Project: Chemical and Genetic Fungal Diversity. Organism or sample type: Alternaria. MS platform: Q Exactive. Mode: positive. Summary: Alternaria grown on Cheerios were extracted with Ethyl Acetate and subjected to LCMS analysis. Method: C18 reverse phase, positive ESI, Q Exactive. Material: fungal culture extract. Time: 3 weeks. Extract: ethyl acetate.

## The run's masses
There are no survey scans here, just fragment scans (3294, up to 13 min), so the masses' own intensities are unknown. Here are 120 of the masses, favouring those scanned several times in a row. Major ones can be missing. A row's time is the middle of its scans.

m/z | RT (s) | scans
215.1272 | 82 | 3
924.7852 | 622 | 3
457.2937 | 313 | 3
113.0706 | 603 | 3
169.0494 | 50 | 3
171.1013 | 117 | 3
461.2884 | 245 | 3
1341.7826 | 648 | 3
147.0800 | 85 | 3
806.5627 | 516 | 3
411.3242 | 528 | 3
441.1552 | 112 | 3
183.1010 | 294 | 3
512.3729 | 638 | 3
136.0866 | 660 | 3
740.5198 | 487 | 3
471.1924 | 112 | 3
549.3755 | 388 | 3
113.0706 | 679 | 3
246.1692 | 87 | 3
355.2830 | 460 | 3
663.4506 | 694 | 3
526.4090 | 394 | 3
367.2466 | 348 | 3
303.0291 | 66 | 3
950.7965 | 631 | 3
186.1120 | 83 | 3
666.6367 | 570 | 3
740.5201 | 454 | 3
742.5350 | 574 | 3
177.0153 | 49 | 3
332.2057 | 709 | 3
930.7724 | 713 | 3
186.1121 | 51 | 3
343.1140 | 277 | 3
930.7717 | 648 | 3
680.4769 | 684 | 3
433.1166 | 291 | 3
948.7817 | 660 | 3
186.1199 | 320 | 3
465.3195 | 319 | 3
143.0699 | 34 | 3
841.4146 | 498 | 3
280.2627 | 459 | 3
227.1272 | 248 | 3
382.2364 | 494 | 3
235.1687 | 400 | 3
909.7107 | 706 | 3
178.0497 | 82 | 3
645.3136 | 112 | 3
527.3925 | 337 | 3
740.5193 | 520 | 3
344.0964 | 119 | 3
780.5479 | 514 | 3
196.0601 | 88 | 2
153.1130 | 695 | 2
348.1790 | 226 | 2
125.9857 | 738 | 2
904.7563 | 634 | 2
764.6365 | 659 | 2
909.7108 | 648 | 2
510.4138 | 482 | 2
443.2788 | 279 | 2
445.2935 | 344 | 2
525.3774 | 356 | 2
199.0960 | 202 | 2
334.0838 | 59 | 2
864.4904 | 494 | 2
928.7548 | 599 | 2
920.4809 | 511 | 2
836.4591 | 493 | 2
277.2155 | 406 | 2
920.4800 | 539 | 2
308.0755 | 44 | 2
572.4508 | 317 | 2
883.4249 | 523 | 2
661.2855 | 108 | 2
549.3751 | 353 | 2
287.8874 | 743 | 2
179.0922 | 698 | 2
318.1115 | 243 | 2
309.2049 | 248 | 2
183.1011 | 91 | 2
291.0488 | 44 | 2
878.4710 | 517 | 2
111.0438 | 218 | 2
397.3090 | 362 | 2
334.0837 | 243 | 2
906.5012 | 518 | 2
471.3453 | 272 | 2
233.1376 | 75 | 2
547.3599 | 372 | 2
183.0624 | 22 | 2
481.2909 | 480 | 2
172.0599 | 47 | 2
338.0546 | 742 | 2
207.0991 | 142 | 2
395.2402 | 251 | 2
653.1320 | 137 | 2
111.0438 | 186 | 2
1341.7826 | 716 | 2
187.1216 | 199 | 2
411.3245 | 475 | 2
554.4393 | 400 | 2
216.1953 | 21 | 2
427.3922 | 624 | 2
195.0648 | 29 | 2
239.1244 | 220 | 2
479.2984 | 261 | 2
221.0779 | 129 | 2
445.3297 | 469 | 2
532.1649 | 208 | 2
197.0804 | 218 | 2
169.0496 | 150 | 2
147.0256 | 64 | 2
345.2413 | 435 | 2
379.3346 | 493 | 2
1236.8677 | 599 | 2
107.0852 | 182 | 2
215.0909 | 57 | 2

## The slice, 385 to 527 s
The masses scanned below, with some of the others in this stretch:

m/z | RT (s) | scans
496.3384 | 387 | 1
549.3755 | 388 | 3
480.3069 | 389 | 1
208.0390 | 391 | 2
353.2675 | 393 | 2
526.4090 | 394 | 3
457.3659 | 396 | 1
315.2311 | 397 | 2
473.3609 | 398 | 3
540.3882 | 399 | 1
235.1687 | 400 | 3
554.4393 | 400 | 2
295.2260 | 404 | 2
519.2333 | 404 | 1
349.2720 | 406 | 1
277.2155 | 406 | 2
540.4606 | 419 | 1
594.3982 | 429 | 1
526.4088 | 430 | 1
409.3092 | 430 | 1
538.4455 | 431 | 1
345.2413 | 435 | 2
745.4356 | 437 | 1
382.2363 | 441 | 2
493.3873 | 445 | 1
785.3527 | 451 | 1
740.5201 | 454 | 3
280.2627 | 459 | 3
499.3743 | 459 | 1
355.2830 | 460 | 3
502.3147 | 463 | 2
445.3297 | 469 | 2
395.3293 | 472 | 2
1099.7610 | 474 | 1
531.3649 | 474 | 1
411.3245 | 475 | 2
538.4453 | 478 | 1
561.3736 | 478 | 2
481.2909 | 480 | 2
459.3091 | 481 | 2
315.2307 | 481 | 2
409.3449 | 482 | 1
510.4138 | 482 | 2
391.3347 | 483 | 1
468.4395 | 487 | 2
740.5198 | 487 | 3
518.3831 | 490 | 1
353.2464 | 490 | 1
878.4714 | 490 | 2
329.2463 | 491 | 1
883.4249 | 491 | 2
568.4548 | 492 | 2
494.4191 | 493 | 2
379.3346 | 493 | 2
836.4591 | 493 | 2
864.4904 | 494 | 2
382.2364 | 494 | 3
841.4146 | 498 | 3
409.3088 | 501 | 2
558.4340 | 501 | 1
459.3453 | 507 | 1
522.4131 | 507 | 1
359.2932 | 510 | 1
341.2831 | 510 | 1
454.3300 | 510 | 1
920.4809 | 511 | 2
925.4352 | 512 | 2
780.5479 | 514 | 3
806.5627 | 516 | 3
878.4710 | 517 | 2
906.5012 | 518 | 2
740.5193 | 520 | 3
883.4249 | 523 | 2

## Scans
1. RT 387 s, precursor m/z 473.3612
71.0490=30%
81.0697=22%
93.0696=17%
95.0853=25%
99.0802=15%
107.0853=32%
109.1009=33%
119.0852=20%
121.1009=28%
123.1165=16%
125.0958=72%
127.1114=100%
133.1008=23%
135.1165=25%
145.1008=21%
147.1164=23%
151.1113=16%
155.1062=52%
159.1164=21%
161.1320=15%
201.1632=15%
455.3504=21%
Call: Composition C30H49O4+; not identified further.
Peak formulas, by exact mass: 71.0490: C4H7O+ | 81.0697: C6H9+ | 93.0696: C7H9+ | 95.0853: C7H11+ | 99.0802: C6H11O+ | 107.0853: C8H11+ | 109.1009: C8H13+ | 119.0852: C9H11+ | 123.1165: C9H15+ | 125.0958: C8H13O+ | 127.1114: C8H15O+ | 133.1008: C10H13+ | 135.1165: C10H15+ | 145.1008: C11H13+ | 147.1164: C11H15+ | 151.1113: C10H15O+ | 155.1062: C9H15O2+ | 159.1164: C12H15+ | 161.1320: C12H17+ | 201.1632: C15H21+ | 455.3504: C30H47O3+ (H2O lost)

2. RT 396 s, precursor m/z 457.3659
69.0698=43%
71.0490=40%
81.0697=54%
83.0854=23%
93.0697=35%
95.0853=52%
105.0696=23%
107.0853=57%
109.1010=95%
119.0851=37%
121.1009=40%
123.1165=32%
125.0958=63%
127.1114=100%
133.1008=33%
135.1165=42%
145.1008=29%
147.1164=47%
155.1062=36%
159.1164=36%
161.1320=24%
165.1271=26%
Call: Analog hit: Protopanaxadiol | CC(C)=CCCC(C)(O)C1CCC2(C)C1C(O)CC1C3(C)CCC(O)C(C)(C)C3CCC12C | [M+H-H2O]+ | delta +13.9793 | +O -H2. Ion formula C30H49O3+. Treat the relationship as a lead only.
Peak formulas, by exact mass: 69.0698: C5H9+ | 71.0490: C4H7O+ | 81.0697: C6H9+ | 83.0854: C6H11+ | 93.0697: C7H9+ | 95.0853: C7H11+ | 105.0696: C8H9+ | 107.0853: C8H11+ | 109.1010: C8H13+ | 119.0851: C9H11+ | 123.1165: C9H15+ | 125.0958: C8H13O+ | 133.1008: C10H13+ | 135.1165: C10H15+ | 145.1008: C11H13+ | 147.1164: C11H15+ | 159.1164: C12H15+ | 161.1320: C12H17+

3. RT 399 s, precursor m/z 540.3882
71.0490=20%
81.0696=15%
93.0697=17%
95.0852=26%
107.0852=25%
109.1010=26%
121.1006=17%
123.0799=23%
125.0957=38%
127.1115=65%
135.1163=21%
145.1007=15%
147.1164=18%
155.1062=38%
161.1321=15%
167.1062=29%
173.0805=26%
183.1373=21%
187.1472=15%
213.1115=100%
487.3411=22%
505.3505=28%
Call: Ion formula probably C30H54NO7+.
Peak formulas, by exact mass: 71.0490: C4H7O+ | 81.0696: C6H9+ | 93.0697: C7H9+ | 95.0852: C7H11+ | 107.0852: C8H11+ | 109.1010: C8H13+ | 123.0799: C8H11O+ | 125.0957: C8H13O+ | 127.1115: C8H15O+ | 135.1163: C10H15+ | 145.1007: C11H13+ | 147.1164: C11H15+ | 155.1062: C9H15O2+ | 161.1321: C12H17+ | 167.1062: C10H15O2+ | 173.0805: C8H13O4+ | 183.1373: C11H19O2+ | 187.1472: C14H19+ | 213.1115: C11H17O4+ | 487.3411: C30H47O5+ (2 H2O + NH3 lost) | 505.3505: C30H49O6+ (H2O + NH3 lost)

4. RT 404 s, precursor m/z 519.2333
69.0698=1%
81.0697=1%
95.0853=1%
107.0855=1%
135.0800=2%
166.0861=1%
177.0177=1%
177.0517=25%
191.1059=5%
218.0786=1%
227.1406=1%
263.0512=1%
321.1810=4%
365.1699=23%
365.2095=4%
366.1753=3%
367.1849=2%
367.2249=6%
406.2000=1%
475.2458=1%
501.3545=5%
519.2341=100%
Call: C29H36NaO7+; most likely C29H36O7 as [M+Na]+. No structure assigned.
Peak formulas, by exact mass: 81.0697: C6H9+ | 95.0853: C7H11+ | 107.0855: C8H11+ | 135.0800: C9H11O+ | 177.0177: C9H5O4+ | 177.0517: C8H10NaO3+ | 191.1059: C12H15O2+ | 263.0512: C11H12NaO6+ | 321.1810: C20H26NaO2+ | 365.2095: C24H29O3+ | 367.2249: C24H31O3+ | 519.2341: C29H36NaO7+ (precursor)

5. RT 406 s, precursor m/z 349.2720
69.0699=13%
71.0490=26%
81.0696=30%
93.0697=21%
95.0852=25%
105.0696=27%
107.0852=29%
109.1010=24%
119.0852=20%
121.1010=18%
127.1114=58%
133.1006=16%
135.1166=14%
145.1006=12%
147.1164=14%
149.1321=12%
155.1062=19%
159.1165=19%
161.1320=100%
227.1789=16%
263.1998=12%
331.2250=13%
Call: Composition C22H37O3+; not identified further.
Peak formulas, by exact mass: 69.0699: C5H9+ | 71.0490: C4H7O+ | 81.0696: C6H9+ | 93.0697: C7H9+ | 95.0852: C7H11+ | 105.0696: C8H9+ | 107.0852: C8H11+ | 109.1010: C8H13+ | 119.0852: C9H11+ | 127.1114: C8H15O+ | 133.1006: C10H13+ | 135.1166: C10H15+ | 145.1006: C11H13+ | 147.1164: C11H15+ | 149.1321: C11H17+ | 155.1062: C9H15O2+ | 159.1165: C12H15+ | 161.1320: C12H17+ | 263.1998: C17H27O2+ (C5H10O lost)

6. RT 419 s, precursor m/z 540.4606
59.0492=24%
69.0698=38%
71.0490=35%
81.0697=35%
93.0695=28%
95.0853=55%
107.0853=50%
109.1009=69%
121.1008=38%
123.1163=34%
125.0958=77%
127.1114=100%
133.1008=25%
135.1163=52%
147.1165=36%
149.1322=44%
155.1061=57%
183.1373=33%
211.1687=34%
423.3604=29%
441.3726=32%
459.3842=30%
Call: Formula C32H58O5 ([M+NH4]+), rings plus double bonds: 4. No structure assigned.
Peak formulas, by exact mass: 59.0492: C3H7O+ | 69.0698: C5H9+ | 71.0490: C4H7O+ | 81.0697: C6H9+ | 93.0695: C7H9+ | 95.0853: C7H11+ | 107.0853: C8H11+ | 109.1009: C8H13+ | 123.1163: C9H15+ | 125.0958: C8H13O+ | 127.1114: C8H15O+ | 133.1008: C10H13+ | 135.1163: C10H15+ | 147.1165: C11H15+ | 149.1322: C11H17+ | 155.1061: C9H15O2+ | 183.1373: C11H19O2+ | 211.1687: C13H23O2+ | 423.3604: C30H47O+ | 441.3726: C30H49O2+

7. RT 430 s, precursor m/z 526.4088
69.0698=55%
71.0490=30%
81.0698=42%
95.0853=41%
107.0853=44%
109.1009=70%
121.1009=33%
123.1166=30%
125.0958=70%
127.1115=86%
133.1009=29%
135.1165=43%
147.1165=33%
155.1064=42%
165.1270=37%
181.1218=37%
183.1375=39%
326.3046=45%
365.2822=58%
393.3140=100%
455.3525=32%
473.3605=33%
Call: Ion formula probably C30H56NO6+.
Peak formulas, by exact mass: 69.0698: C5H9+ | 71.0490: C4H7O+ | 81.0698: C6H9+ | 95.0853: C7H11+ | 107.0853: C8H11+ | 109.1009: C8H13+ | 123.1166: C9H15+ | 125.0958: C8H13O+ | 127.1115: C8H15O+ | 133.1009: C10H13+ | 135.1165: C10H15+ | 147.1165: C11H15+ | 155.1064: C9H15O2+ | 165.1270: C11H17O+ | 181.1218: C11H17O2+ | 183.1375: C11H19O2+ | 326.3046: C20H40NO2+ | 393.3140: C28H41O+ | 473.3605: C30H49O4+ (2 H2O + NH3 lost)

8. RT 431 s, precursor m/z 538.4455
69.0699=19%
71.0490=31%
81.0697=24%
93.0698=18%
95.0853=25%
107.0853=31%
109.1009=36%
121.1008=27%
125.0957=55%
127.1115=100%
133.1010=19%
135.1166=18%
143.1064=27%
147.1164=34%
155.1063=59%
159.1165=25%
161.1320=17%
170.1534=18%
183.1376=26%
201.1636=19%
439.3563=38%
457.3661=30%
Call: C32H60NO5+; most likely C32H56O5 as [M+NH4]+. No structure assigned.
Peak formulas, by exact mass: 69.0699: C5H9+ | 71.0490: C4H7O+ | 81.0697: C6H9+ | 93.0698: C7H9+ | 95.0853: C7H11+ | 107.0853: C8H11+ | 109.1009: C8H13+ | 125.0957: C8H13O+ | 127.1115: C8H15O+ | 133.1010: C10H13+ | 135.1166: C10H15+ | 143.1064: C8H15O2+ | 147.1164: C11H15+ | 155.1063: C9H15O2+ | 159.1165: C12H15+ | 161.1320: C12H17+ | 170.1534: C10H20NO+ | 183.1376: C11H19O2+ | 201.1636: C15H21+ | 439.3563: C30H47O2+ | 457.3661: C30H49O3+

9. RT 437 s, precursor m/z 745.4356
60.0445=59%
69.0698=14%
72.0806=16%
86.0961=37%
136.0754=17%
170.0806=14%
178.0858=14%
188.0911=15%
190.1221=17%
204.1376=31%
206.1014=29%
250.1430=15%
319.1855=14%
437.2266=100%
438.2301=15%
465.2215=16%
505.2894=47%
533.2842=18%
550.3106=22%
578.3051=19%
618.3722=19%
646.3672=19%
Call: C39H61N4O10+; most likely C39H60N4O10 as [M+H]+. No structure assigned.
Peak formulas, by exact mass: 60.0445: C2H6NO+ | 69.0698: C5H9+ | 72.0806: C4H10N+ | 86.0961: C5H12N+ | 136.0754: C8H10NO+ | 170.0806: C8H12NO3+ | 178.0858: C10H12NO2+ | 188.0911: C8H14NO4+ | 190.1221: C12H16NO+ | 204.1376: C13H18NO+ | 206.1014: C8H16NO5+ | 250.1430: C14H20NO3+ | 319.1855: C14H27N2O6+ | 437.2266: C22H33N2O7+ | 465.2215: C23H33N2O8+ | 505.2894: C27H41N2O7+ | 533.2842: C28H41N2O8+ | 550.3106: C28H44N3O8+ | 578.3051: C29H44N3O9+ | 618.3722: C33H52N3O8+ | 646.3672: C34H52N3O9+ (C5H9NO lost)

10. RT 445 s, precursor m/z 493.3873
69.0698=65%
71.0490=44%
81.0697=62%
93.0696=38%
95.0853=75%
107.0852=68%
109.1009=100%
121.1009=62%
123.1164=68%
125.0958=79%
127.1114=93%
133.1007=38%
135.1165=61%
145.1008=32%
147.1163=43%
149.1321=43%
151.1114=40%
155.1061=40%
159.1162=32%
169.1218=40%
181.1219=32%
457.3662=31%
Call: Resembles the [M+H-H2O]+ spectrum of Panaxatriol (CC1(C)CCCC(C)(C2CCC3(C)C2C(O)CC2C4(C)CCC(O)C(C)(C)C4C(O)CC23C)O1, m/z 459.3833); the precursor differs by +H2O2. Ion formula C30H53O5+. Treat the relationship as a lead only.
Peak formulas, by exact mass: 69.0698: C5H9+ | 81.0697: C6H9+ | 93.0696: C7H9+ | 95.0853: C7H11+ | 107.0852: C8H11+ | 109.1009: C8H13+ | 123.1164: C9H15+ | 127.1114: C8H15O+ | 133.1007: C10H13+ | 135.1165: C10H15+ | 145.1008: C11H13+ | 147.1163: C11H15+ | 149.1321: C11H17+ | 151.1114: C10H15O+ | 155.1061: C9H15O2+ | 159.1162: C12H15+ | 169.1218: C10H17O2+ | 181.1219: C11H17O2+ | 457.3662: C30H49O3+ (2 H2O lost)

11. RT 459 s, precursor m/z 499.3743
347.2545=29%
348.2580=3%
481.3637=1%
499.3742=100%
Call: C30H52NaO4+; most likely C30H52O4 as [M+Na]+. No structure assigned.
Peak formulas, by exact mass: 347.2545: C20H36NaO3+ | 499.3742: C30H52NaO4+ (precursor)

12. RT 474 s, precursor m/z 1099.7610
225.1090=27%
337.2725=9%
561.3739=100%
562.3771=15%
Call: Composition C62H108NaO14+; not identified further. This ion alone may not settle the call. Some main peaks are unassigned, so the spectrum may be mixed.

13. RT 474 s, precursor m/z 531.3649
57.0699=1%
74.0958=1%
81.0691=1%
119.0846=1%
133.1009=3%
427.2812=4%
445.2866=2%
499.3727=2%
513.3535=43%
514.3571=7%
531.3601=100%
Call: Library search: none. Tentative formulas, best first: C31H48N4NaO2+, score 0.09. Precursor loses H2O to 513.3535. By mass alone: 133.1009 C10H13+.

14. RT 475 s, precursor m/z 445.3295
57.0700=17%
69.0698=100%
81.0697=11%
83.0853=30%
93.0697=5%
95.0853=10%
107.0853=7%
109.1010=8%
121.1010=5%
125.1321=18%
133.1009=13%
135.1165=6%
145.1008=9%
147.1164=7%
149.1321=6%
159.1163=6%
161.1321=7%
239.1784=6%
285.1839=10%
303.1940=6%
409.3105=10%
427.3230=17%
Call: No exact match. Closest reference: Ergosterol peroxide, CC(C)C(C)C=CC(C)C1CCC2C1(C)CCC1C23C=CC2(CC(O)CCC12C)OO3 ([M+H]+ 429.3363), shifted by +15.9949 (+O). Ion C28H45O4+, neutral C28H44O4. The formula is firmer than the structure.
Peak formulas, by exact mass: 57.0700: C4H9+ | 69.0698: C5H9+ | 81.0697: C6H9+ | 83.0853: C6H11+ | 93.0697: C7H9+ | 95.0853: C7H11+ | 107.0853: C8H11+ | 109.1010: C8H13+ | 133.1009: C10H13+ | 135.1165: C10H15+ | 145.1008: C11H13+ | 147.1164: C11H15+ | 149.1321: C11H17+ | 159.1163: C12H15+ | 161.1321: C12H17+ | 285.1839: C19H25O2+

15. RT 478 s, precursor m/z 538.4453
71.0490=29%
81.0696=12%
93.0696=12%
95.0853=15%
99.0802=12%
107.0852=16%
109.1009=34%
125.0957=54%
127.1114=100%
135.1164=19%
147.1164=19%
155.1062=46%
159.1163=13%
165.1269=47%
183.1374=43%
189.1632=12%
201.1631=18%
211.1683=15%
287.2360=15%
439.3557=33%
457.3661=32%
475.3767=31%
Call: C32H60NO5+; most likely C32H56O5 as [M+NH4]+. No structure assigned.
Peak formulas, by exact mass: 71.0490: C4H7O+ | 81.0696: C6H9+ | 93.0696: C7H9+ | 95.0853: C7H11+ | 99.0802: C6H11O+ | 107.0852: C8H11+ | 109.1009: C8H13+ | 125.0957: C8H13O+ | 127.1114: C8H15O+ | 135.1164: C10H15+ | 147.1164: C11H15+ | 155.1062: C9H15O2+ | 159.1163: C12H15+ | 165.1269: C11H17O+ | 183.1374: C11H19O2+ | 189.1632: C14H21+ | 201.1631: C15H21+ | 211.1683: C13H23O2+ | 287.2360: C20H31O+ | 439.3557: C30H47O2+ | 457.3661: C30H49O3+ | 475.3767: C30H51O4+

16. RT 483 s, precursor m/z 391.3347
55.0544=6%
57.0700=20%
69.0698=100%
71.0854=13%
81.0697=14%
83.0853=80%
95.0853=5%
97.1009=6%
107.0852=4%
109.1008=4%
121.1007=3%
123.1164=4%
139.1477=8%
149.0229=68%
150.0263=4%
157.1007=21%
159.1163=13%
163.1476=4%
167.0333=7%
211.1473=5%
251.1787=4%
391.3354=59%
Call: Ion formula probably C29H43+.
Peak formulas, by exact mass: 55.0544: C4H7+ | 57.0700: C4H9+ | 69.0698: C5H9+ | 71.0854: C5H11+ | 81.0697: C6H9+ | 83.0853: C6H11+ | 95.0853: C7H11+ | 97.1009: C7H13+ | 107.0852: C8H11+ | 109.1008: C8H13+ | 139.1477: C10H19+ | 157.1007: C12H13+ | 159.1163: C12H15+ | 211.1473: C16H19+ | 391.3354: C29H43+ (precursor)
Ranked candidates for C29H42 [M+H]+: CCC(C=CC(C)C1CCC2C3=C(CCC21C)C1(C)CC=CC=C1C=C3)C(C)C 0.10 | not listed 0.90

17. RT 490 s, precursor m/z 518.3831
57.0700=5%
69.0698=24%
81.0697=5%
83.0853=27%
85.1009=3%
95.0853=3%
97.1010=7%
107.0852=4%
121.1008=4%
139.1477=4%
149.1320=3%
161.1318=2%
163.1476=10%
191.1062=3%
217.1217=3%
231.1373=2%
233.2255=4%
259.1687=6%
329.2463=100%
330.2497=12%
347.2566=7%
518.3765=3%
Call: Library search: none. Tentative formulas, best first: C31H52NO5+, score 0.82. Under C31H52NO5+: peaks explained: 347.2566 C22H35O3+, 329.2463 C22H33O2+, 259.1687 C17H23O2+, 233.2255 C17H29+, 163.1476 C12H19+, 139.1477 C10H19+, 97.1010 C7H13+, 83.0853 C6H11+, 81.0697 C6H9+, 69.0698 C5H9+, 57.0700 C4H9+.

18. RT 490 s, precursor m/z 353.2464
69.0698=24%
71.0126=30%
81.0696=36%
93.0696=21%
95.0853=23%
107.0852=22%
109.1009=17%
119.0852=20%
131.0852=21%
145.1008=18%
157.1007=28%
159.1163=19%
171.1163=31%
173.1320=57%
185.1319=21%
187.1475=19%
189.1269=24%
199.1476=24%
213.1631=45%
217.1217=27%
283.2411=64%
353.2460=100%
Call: Composition C24H33O2+; not identified further. Possibly formed in the source.
Peak formulas, by exact mass: 69.0698: C5H9+ | 71.0126: C3H3O2+ | 81.0696: C6H9+ | 93.0696: C7H9+ | 95.0853: C7H11+ | 107.0852: C8H11+ | 109.1009: C8H13+ | 119.0852: C9H11+ | 131.0852: C10H11+ | 145.1008: C11H13+ | 157.1007: C12H13+ | 159.1163: C12H15+ | 171.1163: C13H15+ | 173.1320: C13H17+ | 185.1319: C14H17+ | 187.1475: C14H19+ | 189.1269: C13H17O+ | 199.1476: C15H19+ | 213.1631: C16H21+ | 217.1217: C14H17O2+ | 283.2411: C21H31+ (C3H2O2 lost) | 353.2460: C24H33O2+ (precursor)

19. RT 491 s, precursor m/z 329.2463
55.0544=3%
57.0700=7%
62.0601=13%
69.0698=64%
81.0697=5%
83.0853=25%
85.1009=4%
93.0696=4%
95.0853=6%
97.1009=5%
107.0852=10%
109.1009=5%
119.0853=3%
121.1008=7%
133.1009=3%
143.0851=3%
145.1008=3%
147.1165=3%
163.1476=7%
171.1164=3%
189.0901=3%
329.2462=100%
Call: Composition C22H33O2+; not identified further.
Peak formulas, by exact mass: 55.0544: C4H7+ | 57.0700: C4H9+ | 69.0698: C5H9+ | 81.0697: C6H9+ | 83.0853: C6H11+ | 85.1009: C6H13+ | 93.0696: C7H9+ | 95.0853: C7H11+ | 97.1009: C7H13+ | 107.0852: C8H11+ | 109.1009: C8H13+ | 119.0853: C9H11+ | 133.1009: C10H13+ | 143.0851: C11H11+ | 145.1008: C11H13+ | 147.1165: C11H15+ | 163.1476: C12H19+ | 171.1164: C13H15+ | 189.0901: C12H13O2+ | 329.2462: C22H33O2+ (precursor)

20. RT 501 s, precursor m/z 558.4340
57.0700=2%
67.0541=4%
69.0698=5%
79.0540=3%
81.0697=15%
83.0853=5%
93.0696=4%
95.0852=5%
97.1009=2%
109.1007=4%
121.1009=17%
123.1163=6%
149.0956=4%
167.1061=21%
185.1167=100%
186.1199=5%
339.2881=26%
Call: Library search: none. Tentative formulas, best first: C31H60NO7+, score 0.82. Under C31H60NO7+: fragments: 339.2881 C21H39O3+, 185.1167 C10H17O3+, 167.1061 C10H15O2+, 149.0956 C10H13O+, 123.1163 C9H15+, 95.0852 C7H11+, 93.0696 C7H9+, 83.0853 C6H11+, 81.0697 C6H9+, 69.0698 C5H9+.

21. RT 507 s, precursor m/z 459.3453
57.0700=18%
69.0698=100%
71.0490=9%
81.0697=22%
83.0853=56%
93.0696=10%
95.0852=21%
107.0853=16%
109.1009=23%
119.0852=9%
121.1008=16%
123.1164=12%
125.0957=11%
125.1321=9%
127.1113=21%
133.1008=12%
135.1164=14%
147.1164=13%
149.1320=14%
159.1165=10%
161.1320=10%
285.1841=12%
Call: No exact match. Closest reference: Ergosterol peroxide, CC(C)C(C)C=CC(C)C1CCC2C1(C)CCC1C23C=CC2(CC(O)CCC12C)OO3 ([M+H]+ 429.3363), shifted by +30.0106 (+CH2O). Formula C29H46O4, [M+H]+. The link is tentative.
Peak formulas, by exact mass: 57.0700: C4H9+ | 69.0698: C5H9+ | 81.0697: C6H9+ | 83.0853: C6H11+ | 93.0696: C7H9+ | 95.0852: C7H11+ | 107.0853: C8H11+ | 109.1009: C8H13+ | 119.0852: C9H11+ | 123.1164: C9H15+ | 125.0957: C8H13O+ | 127.1113: C8H15O+ | 133.1008: C10H13+ | 135.1164: C10H15+ | 147.1164: C11H15+ | 149.1320: C11H17+ | 159.1165: C12H15+ | 161.1320: C12H17+

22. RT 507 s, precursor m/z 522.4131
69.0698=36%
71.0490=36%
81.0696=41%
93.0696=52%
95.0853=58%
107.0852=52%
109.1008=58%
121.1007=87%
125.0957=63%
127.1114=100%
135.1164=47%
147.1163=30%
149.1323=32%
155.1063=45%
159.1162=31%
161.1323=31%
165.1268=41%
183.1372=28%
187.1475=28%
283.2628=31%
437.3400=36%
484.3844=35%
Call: Ion formula probably C31H56NO5+.
Peak formulas, by exact mass: 69.0698: C5H9+ | 71.0490: C4H7O+ | 81.0696: C6H9+ | 93.0696: C7H9+ | 95.0853: C7H11+ | 107.0852: C8H11+ | 109.1008: C8H13+ | 125.0957: C8H13O+ | 127.1114: C8H15O+ | 135.1164: C10H15+ | 147.1163: C11H15+ | 149.1323: C11H17+ | 155.1063: C9H15O2+ | 159.1162: C12H15+ | 161.1323: C12H17+ | 165.1268: C11H17O+ | 183.1372: C11H19O2+ | 187.1475: C14H19+ | 283.2628: C18H35O2+ | 437.3400: C30H45O2+

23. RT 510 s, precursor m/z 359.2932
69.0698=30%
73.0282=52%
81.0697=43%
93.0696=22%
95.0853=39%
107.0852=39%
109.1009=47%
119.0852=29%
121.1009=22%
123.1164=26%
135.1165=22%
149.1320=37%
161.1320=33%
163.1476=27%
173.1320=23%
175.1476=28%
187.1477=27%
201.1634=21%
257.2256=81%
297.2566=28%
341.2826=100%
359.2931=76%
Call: Composition C24H39O2+; not identified further. Likely class: Steroids and steroid derivatives.
Peak formulas, by exact mass: 69.0698: C5H9+ | 73.0282: C3H5O2+ | 81.0697: C6H9+ | 93.0696: C7H9+ | 95.0853: C7H11+ | 107.0852: C8H11+ | 109.1009: C8H13+ | 119.0852: C9H11+ | 123.1164: C9H15+ | 135.1165: C10H15+ | 149.1320: C11H17+ | 161.1320: C12H17+ | 163.1476: C12H19+ | 173.1320: C13H17+ | 175.1476: C13H19+ | 187.1477: C14H19+ | 201.1634: C15H21+ | 257.2256: C19H29+ | 297.2566: C22H33+ (C2H6O2 lost) | 341.2826: C24H37O+ (H2O lost) | 359.2931: C24H39O2+ (precursor)

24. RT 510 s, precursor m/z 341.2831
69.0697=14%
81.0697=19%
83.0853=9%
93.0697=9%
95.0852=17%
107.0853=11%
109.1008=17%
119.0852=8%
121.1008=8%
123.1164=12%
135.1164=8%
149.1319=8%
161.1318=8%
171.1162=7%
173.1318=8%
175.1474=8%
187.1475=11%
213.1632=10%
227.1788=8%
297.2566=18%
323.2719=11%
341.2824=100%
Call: Composition C24H37O+; not identified further.
Peak formulas, by exact mass: 69.0697: C5H9+ | 81.0697: C6H9+ | 83.0853: C6H11+ | 93.0697: C7H9+ | 95.0852: C7H11+ | 107.0853: C8H11+ | 109.1008: C8H13+ | 119.0852: C9H11+ | 123.1164: C9H15+ | 135.1164: C10H15+ | 149.1319: C11H17+ | 161.1318: C12H17+ | 171.1162: C13H15+ | 173.1318: C13H17+ | 175.1474: C13H19+ | 187.1475: C14H19+ | 213.1632: C16H21+ | 227.1788: C17H23+ | 297.2566: C22H33+ (C2H4O lost) | 323.2719: C24H35+ (H2O lost) | 341.2824: C24H37O+ (precursor)

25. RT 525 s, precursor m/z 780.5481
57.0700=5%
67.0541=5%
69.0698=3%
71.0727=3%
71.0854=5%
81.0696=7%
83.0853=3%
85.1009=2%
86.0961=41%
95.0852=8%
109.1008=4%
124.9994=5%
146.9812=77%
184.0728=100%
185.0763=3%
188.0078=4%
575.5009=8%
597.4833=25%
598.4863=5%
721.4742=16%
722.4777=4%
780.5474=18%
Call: Composition C42H80NNaO8P+; not identified further. Likely class: Glycerophospholipids.
Peak formulas, by exact mass: 57.0700: C4H9+ | 67.0541: C5H7+ | 71.0854: C5H11+ | 81.0696: C6H9+ | 86.0961: C5H12N+ | 95.0852: C7H11+ | 146.9812: C2H5NaO4P+ | 721.4742: C39H71NaO8P+ (C3H9N lost) | 780.5474: C42H80NNaO8P+ (precursor)

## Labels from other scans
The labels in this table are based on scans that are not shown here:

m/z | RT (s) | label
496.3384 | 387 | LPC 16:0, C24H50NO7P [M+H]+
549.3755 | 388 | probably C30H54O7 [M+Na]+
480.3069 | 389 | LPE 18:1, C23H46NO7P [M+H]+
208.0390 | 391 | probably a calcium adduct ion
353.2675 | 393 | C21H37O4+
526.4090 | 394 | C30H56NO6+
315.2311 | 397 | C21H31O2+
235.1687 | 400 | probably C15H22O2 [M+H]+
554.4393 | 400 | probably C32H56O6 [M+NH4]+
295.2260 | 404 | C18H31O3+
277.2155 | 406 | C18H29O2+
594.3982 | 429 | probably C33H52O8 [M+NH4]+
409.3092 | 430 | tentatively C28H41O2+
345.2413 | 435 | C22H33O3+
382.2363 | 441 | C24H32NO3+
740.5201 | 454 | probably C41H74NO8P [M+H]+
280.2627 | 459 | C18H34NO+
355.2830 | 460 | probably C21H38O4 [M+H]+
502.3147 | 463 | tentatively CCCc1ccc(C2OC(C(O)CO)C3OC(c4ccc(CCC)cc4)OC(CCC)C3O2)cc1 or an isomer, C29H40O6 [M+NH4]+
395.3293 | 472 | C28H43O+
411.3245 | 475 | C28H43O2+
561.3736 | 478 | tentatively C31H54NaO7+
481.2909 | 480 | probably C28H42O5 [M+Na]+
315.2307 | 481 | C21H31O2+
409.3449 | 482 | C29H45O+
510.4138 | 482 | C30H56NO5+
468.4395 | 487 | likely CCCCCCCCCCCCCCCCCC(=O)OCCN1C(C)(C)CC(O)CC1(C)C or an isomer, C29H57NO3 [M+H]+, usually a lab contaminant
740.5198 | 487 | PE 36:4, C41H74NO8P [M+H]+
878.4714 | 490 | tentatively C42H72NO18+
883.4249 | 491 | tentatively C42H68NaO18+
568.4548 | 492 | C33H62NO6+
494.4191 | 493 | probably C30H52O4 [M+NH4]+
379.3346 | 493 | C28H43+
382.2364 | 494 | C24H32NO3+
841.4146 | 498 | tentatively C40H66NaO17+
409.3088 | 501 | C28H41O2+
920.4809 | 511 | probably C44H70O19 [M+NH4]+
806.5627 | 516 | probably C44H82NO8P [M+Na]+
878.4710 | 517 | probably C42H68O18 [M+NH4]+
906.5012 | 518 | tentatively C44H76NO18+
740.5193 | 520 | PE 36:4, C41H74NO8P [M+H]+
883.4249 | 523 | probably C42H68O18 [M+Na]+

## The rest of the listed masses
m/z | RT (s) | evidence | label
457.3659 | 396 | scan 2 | C30H49O3+
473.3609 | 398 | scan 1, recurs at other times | C30H49O4+ (perhaps background, or a peak's tail)
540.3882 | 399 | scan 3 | tentatively C30H54NO7+
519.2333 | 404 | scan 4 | probably C29H36O7 [M+Na]+
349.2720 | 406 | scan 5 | C22H37O3+
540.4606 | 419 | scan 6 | probably C32H58O5 [M+NH4]+
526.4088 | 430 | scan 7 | tentatively C30H56NO6+
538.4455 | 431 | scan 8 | probably C32H56O5 [M+NH4]+
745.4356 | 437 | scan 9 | probably C39H60N4O10 [M+H]+
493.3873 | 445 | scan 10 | C30H53O5+
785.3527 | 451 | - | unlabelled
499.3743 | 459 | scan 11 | probably C30H52O4 [M+Na]+
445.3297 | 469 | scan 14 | probably C28H44O4 [M+H]+
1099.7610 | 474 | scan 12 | probably C62H108NaO14+ (the spectrum may be mixed)
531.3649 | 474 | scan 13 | unlabelled
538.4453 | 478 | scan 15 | probably C32H56O5 [M+NH4]+
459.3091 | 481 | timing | probably [M+H]+ of the molecule that gives 481.2909 (C28H42O5)
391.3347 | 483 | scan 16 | tentatively C29H43+
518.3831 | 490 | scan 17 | unlabelled
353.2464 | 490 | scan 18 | C24H33O2+
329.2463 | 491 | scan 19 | C22H33O2+
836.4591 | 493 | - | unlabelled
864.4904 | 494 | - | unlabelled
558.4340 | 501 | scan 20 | unlabelled
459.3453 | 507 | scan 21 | probably C29H46O4 [M+H]+
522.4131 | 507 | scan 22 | tentatively C31H56NO5+
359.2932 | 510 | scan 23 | C24H39O2+
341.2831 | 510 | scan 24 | C24H37O+
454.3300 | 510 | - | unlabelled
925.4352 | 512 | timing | probably [M+Na]+ of the molecule that gives 920.4809 (C44H70O19)
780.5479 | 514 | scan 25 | C42H80NNaO8P+

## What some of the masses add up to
- At 480 s, 2 masses probably come from one molecule, C28H42O5: 481.2909 [M+Na]+ and 459.3091 [M+H]+.
- At 511 s, 2 masses probably come from one molecule, C44H70O19: 920.4809 [M+NH4]+ and 925.4352 [M+Na]+.